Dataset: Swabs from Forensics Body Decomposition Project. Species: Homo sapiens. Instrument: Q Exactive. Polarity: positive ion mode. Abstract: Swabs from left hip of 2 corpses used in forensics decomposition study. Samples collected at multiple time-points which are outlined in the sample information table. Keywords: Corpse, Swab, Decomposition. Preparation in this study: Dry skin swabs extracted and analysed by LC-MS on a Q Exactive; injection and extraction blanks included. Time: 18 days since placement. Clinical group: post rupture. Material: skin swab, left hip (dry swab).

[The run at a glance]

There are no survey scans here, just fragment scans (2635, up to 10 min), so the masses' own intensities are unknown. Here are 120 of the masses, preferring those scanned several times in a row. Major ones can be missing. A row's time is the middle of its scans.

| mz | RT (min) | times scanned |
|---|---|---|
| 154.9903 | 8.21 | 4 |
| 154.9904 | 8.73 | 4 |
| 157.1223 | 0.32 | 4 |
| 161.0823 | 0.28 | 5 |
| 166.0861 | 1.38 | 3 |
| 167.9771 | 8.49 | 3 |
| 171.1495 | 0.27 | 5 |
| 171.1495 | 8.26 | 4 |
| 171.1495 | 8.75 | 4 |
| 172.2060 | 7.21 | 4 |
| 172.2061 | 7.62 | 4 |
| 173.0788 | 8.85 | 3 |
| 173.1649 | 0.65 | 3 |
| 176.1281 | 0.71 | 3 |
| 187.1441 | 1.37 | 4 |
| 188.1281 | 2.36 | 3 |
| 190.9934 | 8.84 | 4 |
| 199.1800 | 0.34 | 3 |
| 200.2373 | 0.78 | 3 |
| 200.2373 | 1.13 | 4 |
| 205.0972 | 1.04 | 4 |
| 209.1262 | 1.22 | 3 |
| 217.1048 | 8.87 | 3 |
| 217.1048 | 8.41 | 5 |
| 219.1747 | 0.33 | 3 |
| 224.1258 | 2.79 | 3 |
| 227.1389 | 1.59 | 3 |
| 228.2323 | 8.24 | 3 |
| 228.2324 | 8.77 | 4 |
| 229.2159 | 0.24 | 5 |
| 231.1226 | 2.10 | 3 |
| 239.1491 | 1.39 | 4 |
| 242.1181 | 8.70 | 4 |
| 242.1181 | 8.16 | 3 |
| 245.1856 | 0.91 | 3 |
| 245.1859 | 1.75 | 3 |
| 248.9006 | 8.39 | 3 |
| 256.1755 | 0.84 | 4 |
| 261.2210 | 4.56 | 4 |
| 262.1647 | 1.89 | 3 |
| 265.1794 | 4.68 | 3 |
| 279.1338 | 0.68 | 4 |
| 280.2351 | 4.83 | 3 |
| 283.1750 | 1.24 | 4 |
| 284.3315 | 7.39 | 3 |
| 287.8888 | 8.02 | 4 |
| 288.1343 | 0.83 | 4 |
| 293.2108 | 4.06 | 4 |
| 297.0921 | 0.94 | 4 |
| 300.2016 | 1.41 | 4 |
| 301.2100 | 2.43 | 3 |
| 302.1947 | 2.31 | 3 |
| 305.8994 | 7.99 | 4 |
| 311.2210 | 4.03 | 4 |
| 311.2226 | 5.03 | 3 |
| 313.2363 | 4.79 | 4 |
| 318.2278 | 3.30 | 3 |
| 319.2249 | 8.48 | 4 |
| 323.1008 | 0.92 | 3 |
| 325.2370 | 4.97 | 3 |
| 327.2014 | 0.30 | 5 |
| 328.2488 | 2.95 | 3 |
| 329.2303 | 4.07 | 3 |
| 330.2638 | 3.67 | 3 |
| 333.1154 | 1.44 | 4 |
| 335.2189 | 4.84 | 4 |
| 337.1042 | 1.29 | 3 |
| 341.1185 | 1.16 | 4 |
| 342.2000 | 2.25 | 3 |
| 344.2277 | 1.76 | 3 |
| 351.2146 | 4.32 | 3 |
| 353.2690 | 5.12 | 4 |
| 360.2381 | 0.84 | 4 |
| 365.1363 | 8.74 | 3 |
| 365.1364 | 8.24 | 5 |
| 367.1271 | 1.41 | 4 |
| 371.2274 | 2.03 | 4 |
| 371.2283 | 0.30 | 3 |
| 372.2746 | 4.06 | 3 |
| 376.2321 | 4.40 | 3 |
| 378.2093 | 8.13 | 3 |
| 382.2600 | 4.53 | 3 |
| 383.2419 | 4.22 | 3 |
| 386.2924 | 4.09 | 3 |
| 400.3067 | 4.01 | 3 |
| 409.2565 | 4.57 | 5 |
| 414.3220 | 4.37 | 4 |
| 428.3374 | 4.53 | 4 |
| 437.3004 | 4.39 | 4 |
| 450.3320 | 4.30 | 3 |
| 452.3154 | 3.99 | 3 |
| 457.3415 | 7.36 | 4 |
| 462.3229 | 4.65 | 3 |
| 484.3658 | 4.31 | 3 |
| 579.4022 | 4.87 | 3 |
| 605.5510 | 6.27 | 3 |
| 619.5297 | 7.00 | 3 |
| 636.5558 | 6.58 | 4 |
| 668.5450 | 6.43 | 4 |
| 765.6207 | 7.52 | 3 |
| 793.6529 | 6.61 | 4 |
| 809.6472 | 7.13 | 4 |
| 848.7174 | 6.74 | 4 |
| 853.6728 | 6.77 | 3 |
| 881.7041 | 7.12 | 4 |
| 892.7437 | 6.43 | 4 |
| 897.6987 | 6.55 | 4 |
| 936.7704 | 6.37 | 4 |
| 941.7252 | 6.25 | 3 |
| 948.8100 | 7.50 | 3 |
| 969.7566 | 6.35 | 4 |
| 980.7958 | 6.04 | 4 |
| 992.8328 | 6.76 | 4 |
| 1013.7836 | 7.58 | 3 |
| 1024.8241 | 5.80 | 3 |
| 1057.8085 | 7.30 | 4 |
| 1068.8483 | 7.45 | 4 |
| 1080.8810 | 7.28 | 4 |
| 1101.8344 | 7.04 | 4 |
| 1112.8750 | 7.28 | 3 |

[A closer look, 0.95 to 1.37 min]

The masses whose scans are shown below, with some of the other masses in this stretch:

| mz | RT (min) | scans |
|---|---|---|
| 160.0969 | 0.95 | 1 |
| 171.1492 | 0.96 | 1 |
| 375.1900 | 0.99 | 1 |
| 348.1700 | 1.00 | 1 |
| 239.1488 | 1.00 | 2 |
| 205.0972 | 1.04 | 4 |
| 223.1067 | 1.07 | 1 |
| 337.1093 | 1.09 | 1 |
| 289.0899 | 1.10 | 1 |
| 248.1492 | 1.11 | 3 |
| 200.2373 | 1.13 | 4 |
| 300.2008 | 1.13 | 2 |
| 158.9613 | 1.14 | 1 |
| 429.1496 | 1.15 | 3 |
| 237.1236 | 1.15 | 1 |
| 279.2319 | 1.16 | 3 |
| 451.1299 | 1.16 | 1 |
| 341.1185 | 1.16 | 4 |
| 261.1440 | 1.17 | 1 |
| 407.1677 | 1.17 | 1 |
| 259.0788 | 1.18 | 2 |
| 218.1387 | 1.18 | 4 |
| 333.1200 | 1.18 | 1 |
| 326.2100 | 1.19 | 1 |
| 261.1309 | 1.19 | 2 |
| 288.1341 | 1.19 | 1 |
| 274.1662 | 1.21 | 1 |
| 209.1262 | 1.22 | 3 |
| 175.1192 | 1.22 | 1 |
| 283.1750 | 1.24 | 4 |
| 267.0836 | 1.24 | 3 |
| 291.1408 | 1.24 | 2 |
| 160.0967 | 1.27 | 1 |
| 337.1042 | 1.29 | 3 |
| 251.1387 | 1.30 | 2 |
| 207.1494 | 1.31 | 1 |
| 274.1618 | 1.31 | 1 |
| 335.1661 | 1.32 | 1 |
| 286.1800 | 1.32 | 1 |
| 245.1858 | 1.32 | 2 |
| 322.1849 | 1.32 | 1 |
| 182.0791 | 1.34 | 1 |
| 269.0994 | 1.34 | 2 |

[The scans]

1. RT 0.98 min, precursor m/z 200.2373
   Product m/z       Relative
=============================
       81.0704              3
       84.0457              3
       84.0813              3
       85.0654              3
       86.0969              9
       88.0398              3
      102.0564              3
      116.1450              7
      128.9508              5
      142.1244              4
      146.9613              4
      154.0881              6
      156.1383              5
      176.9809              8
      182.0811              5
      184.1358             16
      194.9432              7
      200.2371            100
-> Reads as inorganic or metal-containing ion. A better scan would help confirm this. Confidence 0.78.

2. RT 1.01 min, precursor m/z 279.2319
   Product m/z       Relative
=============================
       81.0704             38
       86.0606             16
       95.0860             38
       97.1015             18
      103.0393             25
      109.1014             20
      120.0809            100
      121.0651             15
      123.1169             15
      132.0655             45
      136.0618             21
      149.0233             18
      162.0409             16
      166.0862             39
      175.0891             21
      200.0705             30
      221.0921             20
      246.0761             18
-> By mass alone: 123.1169 C9H15+, 121.0651 C8H9O+, 109.1014 C8H13+, 97.1015 C7H13+, 95.0860 C7H11+, 81.0704 C6H9+.

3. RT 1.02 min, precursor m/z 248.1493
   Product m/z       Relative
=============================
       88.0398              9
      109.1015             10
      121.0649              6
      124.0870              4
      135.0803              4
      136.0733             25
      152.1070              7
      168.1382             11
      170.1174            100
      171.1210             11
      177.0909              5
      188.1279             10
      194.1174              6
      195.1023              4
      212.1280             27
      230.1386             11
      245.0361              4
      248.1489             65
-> C11H22NO5+; most likely C11H21NO5 as [M+H]+. No structure assigned. Confidence 0.98. Likely class: Carboxylic acids and derivatives.
Peak formulas, by exact mass:
248.1489 C11H22NO5+ (precursor)
230.1386 C11H20NO4+ (H2O lost)
212.1280 C11H18NO3+ (2 H2O lost)
194.1174 C11H16NO2+ (3 H2O lost)
188.1279 C9H18NO3+ (C2H4O2 lost)
177.0909 C11H13O2+
170.1174 C9H16NO2+ (C2H6O3 lost)
168.1382 C10H18NO+ (CH4O4 lost)
152.1070 C9H14NO+
135.0803 C9H11O+
121.0649 C8H9O+
109.1015 C8H13+
88.0398 C3H6NO2+

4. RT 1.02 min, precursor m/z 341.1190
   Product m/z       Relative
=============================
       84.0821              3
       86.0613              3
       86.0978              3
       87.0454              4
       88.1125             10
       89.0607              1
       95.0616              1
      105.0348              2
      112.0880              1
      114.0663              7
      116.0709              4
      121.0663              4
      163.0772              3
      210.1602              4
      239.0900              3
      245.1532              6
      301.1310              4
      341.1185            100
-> By mass alone: 116.0709 C5H10NO2+, 114.0663 C4H8N3O+, 88.1125 C5H14N+.

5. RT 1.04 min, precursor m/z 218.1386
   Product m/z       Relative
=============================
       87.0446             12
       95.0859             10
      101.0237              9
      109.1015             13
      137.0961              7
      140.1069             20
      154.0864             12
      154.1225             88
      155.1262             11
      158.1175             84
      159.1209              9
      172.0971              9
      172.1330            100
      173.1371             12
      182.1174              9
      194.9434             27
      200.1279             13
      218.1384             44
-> The ion is C10H20NO4+. Confidence 1.00.
Peak formulas, by exact mass:
218.1384 C10H20NO4+ (precursor)
200.1279 C10H18NO3+ (H2O lost)
182.1174 C10H16NO2+ (2 H2O lost)
172.1330 C9H18NO2+ (CH2O2 lost)
172.0971 C8H14NO3+ (C2H6O lost)
158.1175 C8H16NO2+ (C2H4O2 lost)
154.1225 C9H16NO+ (CH2O2 + H2O lost)
154.0864 C8H12NO2+
140.1069 C8H14NO+ (C2H6O3 lost)
137.0961 C9H13O+
109.1015 C8H13+
101.0237 C4H5O3+
95.0859 C7H11+
87.0446 C4H7O2+

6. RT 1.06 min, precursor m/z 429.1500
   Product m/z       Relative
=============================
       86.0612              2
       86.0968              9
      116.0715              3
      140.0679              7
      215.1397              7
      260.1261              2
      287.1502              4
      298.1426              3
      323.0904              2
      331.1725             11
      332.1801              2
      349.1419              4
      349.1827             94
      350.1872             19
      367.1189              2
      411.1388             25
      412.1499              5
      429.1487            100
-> Best ion formula, uncertain: C14H31NaO11P+. This ion alone may not settle the call. Confidence 0.71.
Peak formulas, by exact mass:
429.1487 C14H31NaO11P+ (precursor)
411.1388 C14H29NaO10P+ (H2O lost)
349.1827 C14H30NaO8+ (HPO3 lost)
331.1725 C14H28NaO7+ (H3PO4 lost)

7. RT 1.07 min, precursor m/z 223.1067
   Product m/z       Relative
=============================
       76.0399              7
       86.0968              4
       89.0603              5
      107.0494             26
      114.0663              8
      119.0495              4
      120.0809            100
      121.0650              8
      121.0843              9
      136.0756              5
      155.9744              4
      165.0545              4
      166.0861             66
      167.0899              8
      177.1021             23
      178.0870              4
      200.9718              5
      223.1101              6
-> [M+H]+ of C11H14N2O3. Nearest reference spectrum Glycyl-L-phenylalanine, NCC(=O)NC(Cc1ccccc1)C(=O)O; the fit is partial, so an isomer is as likely.
Peak formulas, by exact mass:
223.1101 C11H15N2O3+ (precursor)
178.0870 C10H12NO2+ (CH3NO lost)
177.1021 C10H13N2O+ (CH2O2 lost)
166.0861 C9H12NO2+ (C2H3NO lost)
165.0545 C9H9O3+ (C2H6N2 lost)
121.0650 C8H9O+
120.0809 C8H10N+
119.0495 C8H7O+
107.0494 C7H7O+
86.0968 C5H12N+

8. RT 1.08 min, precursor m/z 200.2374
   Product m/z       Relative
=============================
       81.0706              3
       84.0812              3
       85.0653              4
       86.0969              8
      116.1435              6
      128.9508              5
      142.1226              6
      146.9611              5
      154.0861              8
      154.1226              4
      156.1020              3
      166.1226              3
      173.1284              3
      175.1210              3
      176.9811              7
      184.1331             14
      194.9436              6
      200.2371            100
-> Reads as inorganic or metal-containing ion. A better scan would help confirm this. Confidence 0.78.

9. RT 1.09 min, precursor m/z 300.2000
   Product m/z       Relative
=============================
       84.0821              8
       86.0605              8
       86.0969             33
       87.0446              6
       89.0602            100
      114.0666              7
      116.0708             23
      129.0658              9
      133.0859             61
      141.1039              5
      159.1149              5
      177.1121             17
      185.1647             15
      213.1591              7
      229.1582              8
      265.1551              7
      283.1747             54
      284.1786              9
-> The ion is C12H30NO7+. Confidence 1.00.
Peak formulas, by exact mass:
283.1747 C12H27O7+ (NH3 lost)
133.0859 C6H13O3+
89.0602 C4H9O2+
87.0446 C4H7O2+

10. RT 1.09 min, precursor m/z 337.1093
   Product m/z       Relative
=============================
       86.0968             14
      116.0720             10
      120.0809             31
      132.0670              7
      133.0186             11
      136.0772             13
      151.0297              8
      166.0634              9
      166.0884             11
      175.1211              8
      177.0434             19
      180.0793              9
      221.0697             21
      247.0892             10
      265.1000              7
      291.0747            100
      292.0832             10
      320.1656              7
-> By mass alone: 120.0809 C8H10N+, 86.0968 C5H12N+. Commonly read as 120.0809 (phenylalanine immonium), though other structures fit.

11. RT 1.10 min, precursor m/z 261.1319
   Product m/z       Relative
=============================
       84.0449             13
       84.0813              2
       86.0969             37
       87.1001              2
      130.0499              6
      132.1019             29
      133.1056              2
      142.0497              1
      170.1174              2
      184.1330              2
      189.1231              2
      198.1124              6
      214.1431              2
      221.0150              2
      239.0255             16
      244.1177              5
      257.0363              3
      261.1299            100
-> By mass alone: 86.0969 C5H12N+, 84.0813 C5H10N+, 84.0449 C4H6NO+. Commonly read as 86.0969 (leucine or isoleucine immonium), 84.0449 (glutamate or glutamine fragment), though other structures fit.

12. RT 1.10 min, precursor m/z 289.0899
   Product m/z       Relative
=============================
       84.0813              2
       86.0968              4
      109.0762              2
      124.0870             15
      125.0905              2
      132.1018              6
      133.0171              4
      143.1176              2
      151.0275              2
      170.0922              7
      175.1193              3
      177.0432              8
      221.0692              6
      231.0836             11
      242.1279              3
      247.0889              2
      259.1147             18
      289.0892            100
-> By mass alone: 170.0922 C7H12N3O2+, 124.0870 C6H10N3+, 109.0762 C6H9N2+, 86.0968 C5H12N+, 84.0813 C5H10N+. Commonly read as 86.0968 (leucine or isoleucine immonium), though other structures fit.

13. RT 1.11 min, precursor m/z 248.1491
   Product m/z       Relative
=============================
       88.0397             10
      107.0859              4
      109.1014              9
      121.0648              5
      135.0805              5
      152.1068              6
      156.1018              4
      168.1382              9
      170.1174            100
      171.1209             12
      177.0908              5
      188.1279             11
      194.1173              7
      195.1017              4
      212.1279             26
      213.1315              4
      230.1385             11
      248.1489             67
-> C11H22NO5+; most likely C11H21NO5 as [M+H]+. No structure assigned. Confidence 0.99.
Peak formulas, by exact mass:
248.1489 C11H22NO5+ (precursor)
230.1385 C11H20NO4+ (H2O lost)
212.1279 C11H18NO3+ (2 H2O lost)
195.1017 C11H15O3+ (2 H2O + NH3 lost)
194.1173 C11H16NO2+ (3 H2O lost)
188.1279 C9H18NO3+ (C2H4O2 lost)
177.0908 C11H13O2+
170.1174 C9H16NO2+ (C2H6O3 lost)
168.1382 C10H18NO+ (CH4O4 lost)
156.1018 C8H14NO2+ (C3H8O3 lost)
152.1068 C9H14NO+
135.0805 C9H11O+
121.0648 C8H9O+
109.1014 C8H13+
88.0397 C3H6NO2+

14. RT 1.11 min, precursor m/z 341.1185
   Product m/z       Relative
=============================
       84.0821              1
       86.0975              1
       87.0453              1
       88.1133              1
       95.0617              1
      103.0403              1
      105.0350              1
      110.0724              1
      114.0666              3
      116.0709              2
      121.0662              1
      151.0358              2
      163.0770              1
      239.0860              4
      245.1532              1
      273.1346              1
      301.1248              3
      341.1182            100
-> By mass alone: 116.0709 C5H10NO2+, 114.0666 C4H8N3O+.

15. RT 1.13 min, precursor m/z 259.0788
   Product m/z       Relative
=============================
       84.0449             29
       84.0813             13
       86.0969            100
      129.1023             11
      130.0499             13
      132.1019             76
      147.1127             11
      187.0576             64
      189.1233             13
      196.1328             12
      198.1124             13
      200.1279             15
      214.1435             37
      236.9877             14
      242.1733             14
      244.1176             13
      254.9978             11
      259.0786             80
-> By mass alone: 130.0499 C5H8NO3+, 84.0813 C5H10N+, 84.0449 C4H6NO+. Commonly read as 84.0449 (glutamate or glutamine fragment), though other structures fit.

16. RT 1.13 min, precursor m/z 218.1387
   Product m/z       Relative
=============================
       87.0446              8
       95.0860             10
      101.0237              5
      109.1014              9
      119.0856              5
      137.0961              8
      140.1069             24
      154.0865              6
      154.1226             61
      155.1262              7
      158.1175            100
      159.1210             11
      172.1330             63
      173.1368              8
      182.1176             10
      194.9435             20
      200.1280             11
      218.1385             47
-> The ion is C10H20NO4+. Confidence 1.00.
Peak formulas, by exact mass:
218.1385 C10H20NO4+ (precursor)
200.1280 C10H18NO3+ (H2O lost)
182.1176 C10H16NO2+ (2 H2O lost)
172.1330 C9H18NO2+ (CH2O2 lost)
158.1175 C8H16NO2+ (C2H4O2 lost)
154.1226 C9H16NO+ (CH2O2 + H2O lost)
154.0865 C8H12NO2+
140.1069 C8H14NO+ (C2H6O3 lost)
137.0961 C9H13O+
119.0856 C9H11+
109.1014 C8H13+
101.0237 C4H5O3+
95.0860 C7H11+
87.0446 C4H7O2+

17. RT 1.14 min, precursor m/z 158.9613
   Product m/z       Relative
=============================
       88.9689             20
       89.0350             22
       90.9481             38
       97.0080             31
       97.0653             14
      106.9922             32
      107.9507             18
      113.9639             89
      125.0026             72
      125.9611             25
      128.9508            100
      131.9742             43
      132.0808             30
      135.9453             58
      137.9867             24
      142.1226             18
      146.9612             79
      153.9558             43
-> Reads as salt cluster ion. Confidence 0.80.

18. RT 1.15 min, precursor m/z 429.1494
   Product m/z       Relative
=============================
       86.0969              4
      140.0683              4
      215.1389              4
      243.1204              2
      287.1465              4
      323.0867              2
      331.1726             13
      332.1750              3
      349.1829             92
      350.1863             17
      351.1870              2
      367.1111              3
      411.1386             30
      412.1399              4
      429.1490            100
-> C14H31NaO11P+; most likely C14H31O11P as [M+Na]+. No structure assigned. Confidence 0.93.
Candidates for C14H31O11P [M+Na]+, with the chance of each:
O=P(O)(O)OCCOCCOCCOCCOCCOCCOCCO (in silico) 0.23
something else 0.77
Peak formulas, by exact mass:
429.1490 C14H31NaO11P+ (precursor)
411.1386 C14H29NaO10P+ (H2O lost)
349.1829 C14H30NaO8+ (HPO3 lost)
331.1726 C14H28NaO7+ (H3PO4 lost)
287.1465 C12H24NaO6+

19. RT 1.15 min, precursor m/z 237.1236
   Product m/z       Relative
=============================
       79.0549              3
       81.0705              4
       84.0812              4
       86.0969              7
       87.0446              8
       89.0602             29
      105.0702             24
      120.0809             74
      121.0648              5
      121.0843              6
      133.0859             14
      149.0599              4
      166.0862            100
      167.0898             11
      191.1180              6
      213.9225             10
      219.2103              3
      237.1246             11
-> C12H17N2O3+; most likely C12H16N2O3 as [M+H]+. No structure assigned. Confidence 0.97. Likely class: Carboxylic acids and derivatives.
Candidates for C12H16N2O3 [M+H]+, with the chance of each:
2-[[2-(methylamino)acetyl]amino]-3-phenylpropanoic acid, CNCC(=O)NC(Cc1ccccc1)C(=O)O (in silico) 0.19
beta-Ala-Phe, NCCC(=O)NC(Cc1ccccc1)C(=O)O 0.04
something else 0.77
Peak formulas, by exact mass:
237.1246 C12H17N2O3+ (precursor)
191.1180 C11H15N2O+ (CH2O2 lost)
166.0862 C9H12NO2+ (C3H5NO lost)
121.0648 C8H9O+
120.0809 C8H10N+
105.0702 C8H9+
87.0446 C4H7O2+
86.0969 C5H12N+
84.0812 C5H10N+

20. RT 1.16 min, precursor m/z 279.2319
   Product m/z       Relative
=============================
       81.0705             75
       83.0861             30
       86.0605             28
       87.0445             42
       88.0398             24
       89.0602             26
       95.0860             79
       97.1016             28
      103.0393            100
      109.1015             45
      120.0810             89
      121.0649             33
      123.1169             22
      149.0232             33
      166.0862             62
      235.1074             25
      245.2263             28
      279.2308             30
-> By mass alone: 123.1169 C9H15+, 121.0649 C8H9O+, 109.1015 C8H13+, 97.1016 C7H13+, 95.0860 C7H11+, 89.0602 C4H9O2+, 87.0445 C4H7O2+, 83.0861 C6H11+, 81.0705 C6H9+. Commonly read as 89.0602 (polyethylene glycol unit), though other structures fit.

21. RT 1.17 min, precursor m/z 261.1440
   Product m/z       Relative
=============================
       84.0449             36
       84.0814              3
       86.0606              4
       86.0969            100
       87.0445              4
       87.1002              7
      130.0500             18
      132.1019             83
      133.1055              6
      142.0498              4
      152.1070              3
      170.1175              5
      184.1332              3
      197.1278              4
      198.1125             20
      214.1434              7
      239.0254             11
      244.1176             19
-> Putatively gamma-Glutamylleucine (C11H20N2O5, [M+H]+): CC(C)CC(NC(=O)CCC(N)C(=O)O)C(=O)O A positional isomer or stereoisomer could give the same spectrum.
Peak formulas, by exact mass:
244.1176 C11H18NO5+ (NH3 lost)
198.1125 C10H16NO3+ (CH5NO2 lost)
170.1175 C9H16NO2+ (C2H5NO3 lost)
152.1070 C9H14NO+
142.0498 C6H8NO3+
132.1019 C6H14NO2+
130.0500 C5H8NO3+
86.0969 C5H12N+
86.0606 C4H8NO+
84.0449 C4H6NO+

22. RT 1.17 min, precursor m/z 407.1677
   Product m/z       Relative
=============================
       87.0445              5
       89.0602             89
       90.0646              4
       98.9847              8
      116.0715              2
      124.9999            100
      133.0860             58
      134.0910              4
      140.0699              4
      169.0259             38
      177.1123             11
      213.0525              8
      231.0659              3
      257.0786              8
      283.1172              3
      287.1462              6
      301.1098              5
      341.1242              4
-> Appears at about the same time as scan 18, and the two masses fit one molecule, C14H31O11P, as [M+Na]+ there and [M+H]+ here. Going by this scan only: By mass alone: 133.0860 C6H13O3+, 89.0602 C4H9O2+. Commonly read as 133.0860 (polyethylene glycol unit), 89.0602 (polyethylene glycol unit), though other structures fit.

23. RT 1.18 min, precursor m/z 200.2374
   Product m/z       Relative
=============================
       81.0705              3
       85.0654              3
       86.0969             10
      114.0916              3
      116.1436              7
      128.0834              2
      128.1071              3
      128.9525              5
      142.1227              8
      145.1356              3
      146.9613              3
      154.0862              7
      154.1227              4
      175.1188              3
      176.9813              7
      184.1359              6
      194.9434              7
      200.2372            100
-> Reads as inorganic or metal-containing ion. A better scan would help confirm this. Confidence 0.78.

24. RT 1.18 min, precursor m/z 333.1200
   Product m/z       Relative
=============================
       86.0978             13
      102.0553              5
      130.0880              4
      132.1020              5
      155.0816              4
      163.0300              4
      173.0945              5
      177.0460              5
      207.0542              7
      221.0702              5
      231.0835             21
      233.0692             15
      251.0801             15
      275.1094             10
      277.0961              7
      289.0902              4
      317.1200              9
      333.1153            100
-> By mass alone: 155.0816 C7H11N2O2+, 132.1020 C6H14NO2+, 102.0553 C4H8NO2+.

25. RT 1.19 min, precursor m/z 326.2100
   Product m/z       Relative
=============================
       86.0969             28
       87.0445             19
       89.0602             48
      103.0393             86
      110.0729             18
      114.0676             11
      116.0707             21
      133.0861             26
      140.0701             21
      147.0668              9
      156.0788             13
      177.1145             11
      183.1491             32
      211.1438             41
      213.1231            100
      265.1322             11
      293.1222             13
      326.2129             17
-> Formula candidates: C13H32N3O4S+, score 0.38. By mass alone: 147.0668 C7H7N4+, 133.0861 C6H13O3+, 116.0707 C5H10NO2+, 103.0393 C4H7O3+, 89.0602 C4H9O2+, 87.0445 C4H7O2+, 86.0969 C5H12N+. Commonly read as 133.0861 (polyethylene glycol unit), 89.0602 (polyethylene glycol unit), 86.0969 (leucine or isoleucine immonium), though other structures fit.

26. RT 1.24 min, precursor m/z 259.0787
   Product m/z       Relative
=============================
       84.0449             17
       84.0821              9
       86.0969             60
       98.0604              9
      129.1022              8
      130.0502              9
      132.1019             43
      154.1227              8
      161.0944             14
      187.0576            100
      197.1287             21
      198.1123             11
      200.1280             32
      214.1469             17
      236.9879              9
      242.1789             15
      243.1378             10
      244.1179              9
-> By mass alone: 130.0502 C5H8NO3+, 98.0604 C5H8NO+, 84.0449 C4H6NO+. Commonly read as 84.0449 (glutamate or glutamine fragment), though other structures fit.

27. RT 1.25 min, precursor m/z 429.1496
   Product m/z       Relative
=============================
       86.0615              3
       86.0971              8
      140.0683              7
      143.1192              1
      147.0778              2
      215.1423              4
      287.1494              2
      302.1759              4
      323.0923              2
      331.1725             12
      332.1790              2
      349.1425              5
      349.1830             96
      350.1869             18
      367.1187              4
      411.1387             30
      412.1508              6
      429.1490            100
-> C14H31NaO11P+; most likely C14H31O11P as [M+Na]+. No structure assigned. Confidence 0.91. Likely class: Organic phosphoric acids and derivatives. This ion alone may not settle the call.
Peak formulas, by exact mass:
429.1490 C14H31NaO11P+ (precursor)
411.1387 C14H29NaO10P+ (H2O lost)
349.1830 C14H30NaO8+ (HPO3 lost)
331.1725 C14H28NaO7+ (H3PO4 lost)

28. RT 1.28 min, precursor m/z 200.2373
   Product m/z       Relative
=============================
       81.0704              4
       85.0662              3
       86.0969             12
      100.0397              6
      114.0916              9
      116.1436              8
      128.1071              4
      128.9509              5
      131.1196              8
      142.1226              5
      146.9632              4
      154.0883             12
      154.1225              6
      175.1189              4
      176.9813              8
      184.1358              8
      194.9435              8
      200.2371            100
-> Reads as inorganic or metal-containing ion. A better scan would help confirm this. Confidence 0.78.

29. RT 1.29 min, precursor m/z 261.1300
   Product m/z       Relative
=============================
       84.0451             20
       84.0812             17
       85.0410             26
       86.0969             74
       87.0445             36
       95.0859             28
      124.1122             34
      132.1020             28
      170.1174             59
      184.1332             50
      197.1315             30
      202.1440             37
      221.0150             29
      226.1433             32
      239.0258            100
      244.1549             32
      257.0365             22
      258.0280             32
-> By mass alone: 95.0859 C7H11+.

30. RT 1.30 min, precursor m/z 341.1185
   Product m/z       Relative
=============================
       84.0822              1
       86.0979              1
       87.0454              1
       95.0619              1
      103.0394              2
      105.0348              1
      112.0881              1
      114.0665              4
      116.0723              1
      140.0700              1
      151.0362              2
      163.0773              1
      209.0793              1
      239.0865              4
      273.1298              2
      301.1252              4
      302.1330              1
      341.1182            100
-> By mass alone: 114.0665 C4H8N3O+, 103.0394 C4H7O3+.

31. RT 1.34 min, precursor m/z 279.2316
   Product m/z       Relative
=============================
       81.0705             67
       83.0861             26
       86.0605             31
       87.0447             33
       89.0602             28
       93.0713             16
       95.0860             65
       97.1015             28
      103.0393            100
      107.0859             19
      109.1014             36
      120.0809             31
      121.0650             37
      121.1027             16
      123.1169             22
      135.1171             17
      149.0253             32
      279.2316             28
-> By mass alone: 135.1171 C10H15+, 123.1169 C9H15+, 121.0650 C8H9O+, 109.1014 C8H13+, 107.0859 C8H11+, 97.1015 C7H13+, 95.0860 C7H11+, 89.0602 C4H9O2+, 87.0447 C4H7O2+, 83.0861 C6H11+, 81.0705 C6H9+. Commonly read as 89.0602 (polyethylene glycol unit), though other structures fit.

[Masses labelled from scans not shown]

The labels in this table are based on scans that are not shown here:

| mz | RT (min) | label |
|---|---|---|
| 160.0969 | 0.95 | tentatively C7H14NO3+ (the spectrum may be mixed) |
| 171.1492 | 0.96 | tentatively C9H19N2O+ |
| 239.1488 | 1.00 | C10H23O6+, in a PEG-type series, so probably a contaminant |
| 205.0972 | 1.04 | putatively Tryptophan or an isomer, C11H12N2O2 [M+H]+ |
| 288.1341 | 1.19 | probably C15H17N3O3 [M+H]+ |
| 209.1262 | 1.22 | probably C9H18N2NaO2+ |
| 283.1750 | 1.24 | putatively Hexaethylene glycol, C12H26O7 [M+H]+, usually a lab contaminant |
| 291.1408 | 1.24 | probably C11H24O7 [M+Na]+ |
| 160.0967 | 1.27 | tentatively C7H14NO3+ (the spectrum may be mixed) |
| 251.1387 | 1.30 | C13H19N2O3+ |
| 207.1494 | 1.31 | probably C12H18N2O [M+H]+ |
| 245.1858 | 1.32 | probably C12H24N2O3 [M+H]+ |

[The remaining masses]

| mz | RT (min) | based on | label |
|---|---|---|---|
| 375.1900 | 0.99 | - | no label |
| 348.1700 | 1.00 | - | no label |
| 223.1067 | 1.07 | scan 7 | tentatively Glycyl-L-phenylalanine or an isomer, C11H14N2O3 [M+H]+ |
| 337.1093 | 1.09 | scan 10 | no label |
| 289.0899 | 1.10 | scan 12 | no label |
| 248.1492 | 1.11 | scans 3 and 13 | probably C11H21NO5 [M+H]+ |
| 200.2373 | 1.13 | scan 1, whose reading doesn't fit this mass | no label |
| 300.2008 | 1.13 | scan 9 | C12H30NO7+ |
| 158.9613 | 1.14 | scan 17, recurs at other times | probably a salt cluster ion (perhaps background, or a peak's tail) |
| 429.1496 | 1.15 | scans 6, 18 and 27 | probably C14H31O11P [M+Na]+ |
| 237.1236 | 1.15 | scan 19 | probably C12H16N2O3 [M+H]+ |
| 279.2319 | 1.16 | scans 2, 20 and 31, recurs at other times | no label (perhaps background, or a peak's tail) |
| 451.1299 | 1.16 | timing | probably [M+2Na-H]+ of the molecule that gives 429.1496 (C14H31O11P) |
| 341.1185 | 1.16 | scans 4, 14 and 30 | no label |
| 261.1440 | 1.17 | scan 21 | putatively gamma-Glutamylleucine or an isomer, C11H20N2O5 [M+H]+ |
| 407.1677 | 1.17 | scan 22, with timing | probably [M+H]+ of the molecule that gives 429.1496 (C14H31O11P) |
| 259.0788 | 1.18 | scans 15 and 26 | no label |
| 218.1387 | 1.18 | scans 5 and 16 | C10H20NO4+ |
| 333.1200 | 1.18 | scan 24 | no label |
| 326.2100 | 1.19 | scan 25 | no label |
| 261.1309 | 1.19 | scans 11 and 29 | no label |
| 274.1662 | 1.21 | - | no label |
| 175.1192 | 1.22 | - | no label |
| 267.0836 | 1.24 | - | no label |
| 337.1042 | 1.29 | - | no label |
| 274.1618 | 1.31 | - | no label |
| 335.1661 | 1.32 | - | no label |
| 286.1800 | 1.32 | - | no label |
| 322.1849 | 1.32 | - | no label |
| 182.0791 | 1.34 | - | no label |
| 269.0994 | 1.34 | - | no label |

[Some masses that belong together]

- At 1.15 min, 3 masses probably come from one molecule, C14H31O11P: 429.1496 [M+Na]+, 407.1677 [M+H]+ and 451.1299 [M+2Na-H]+.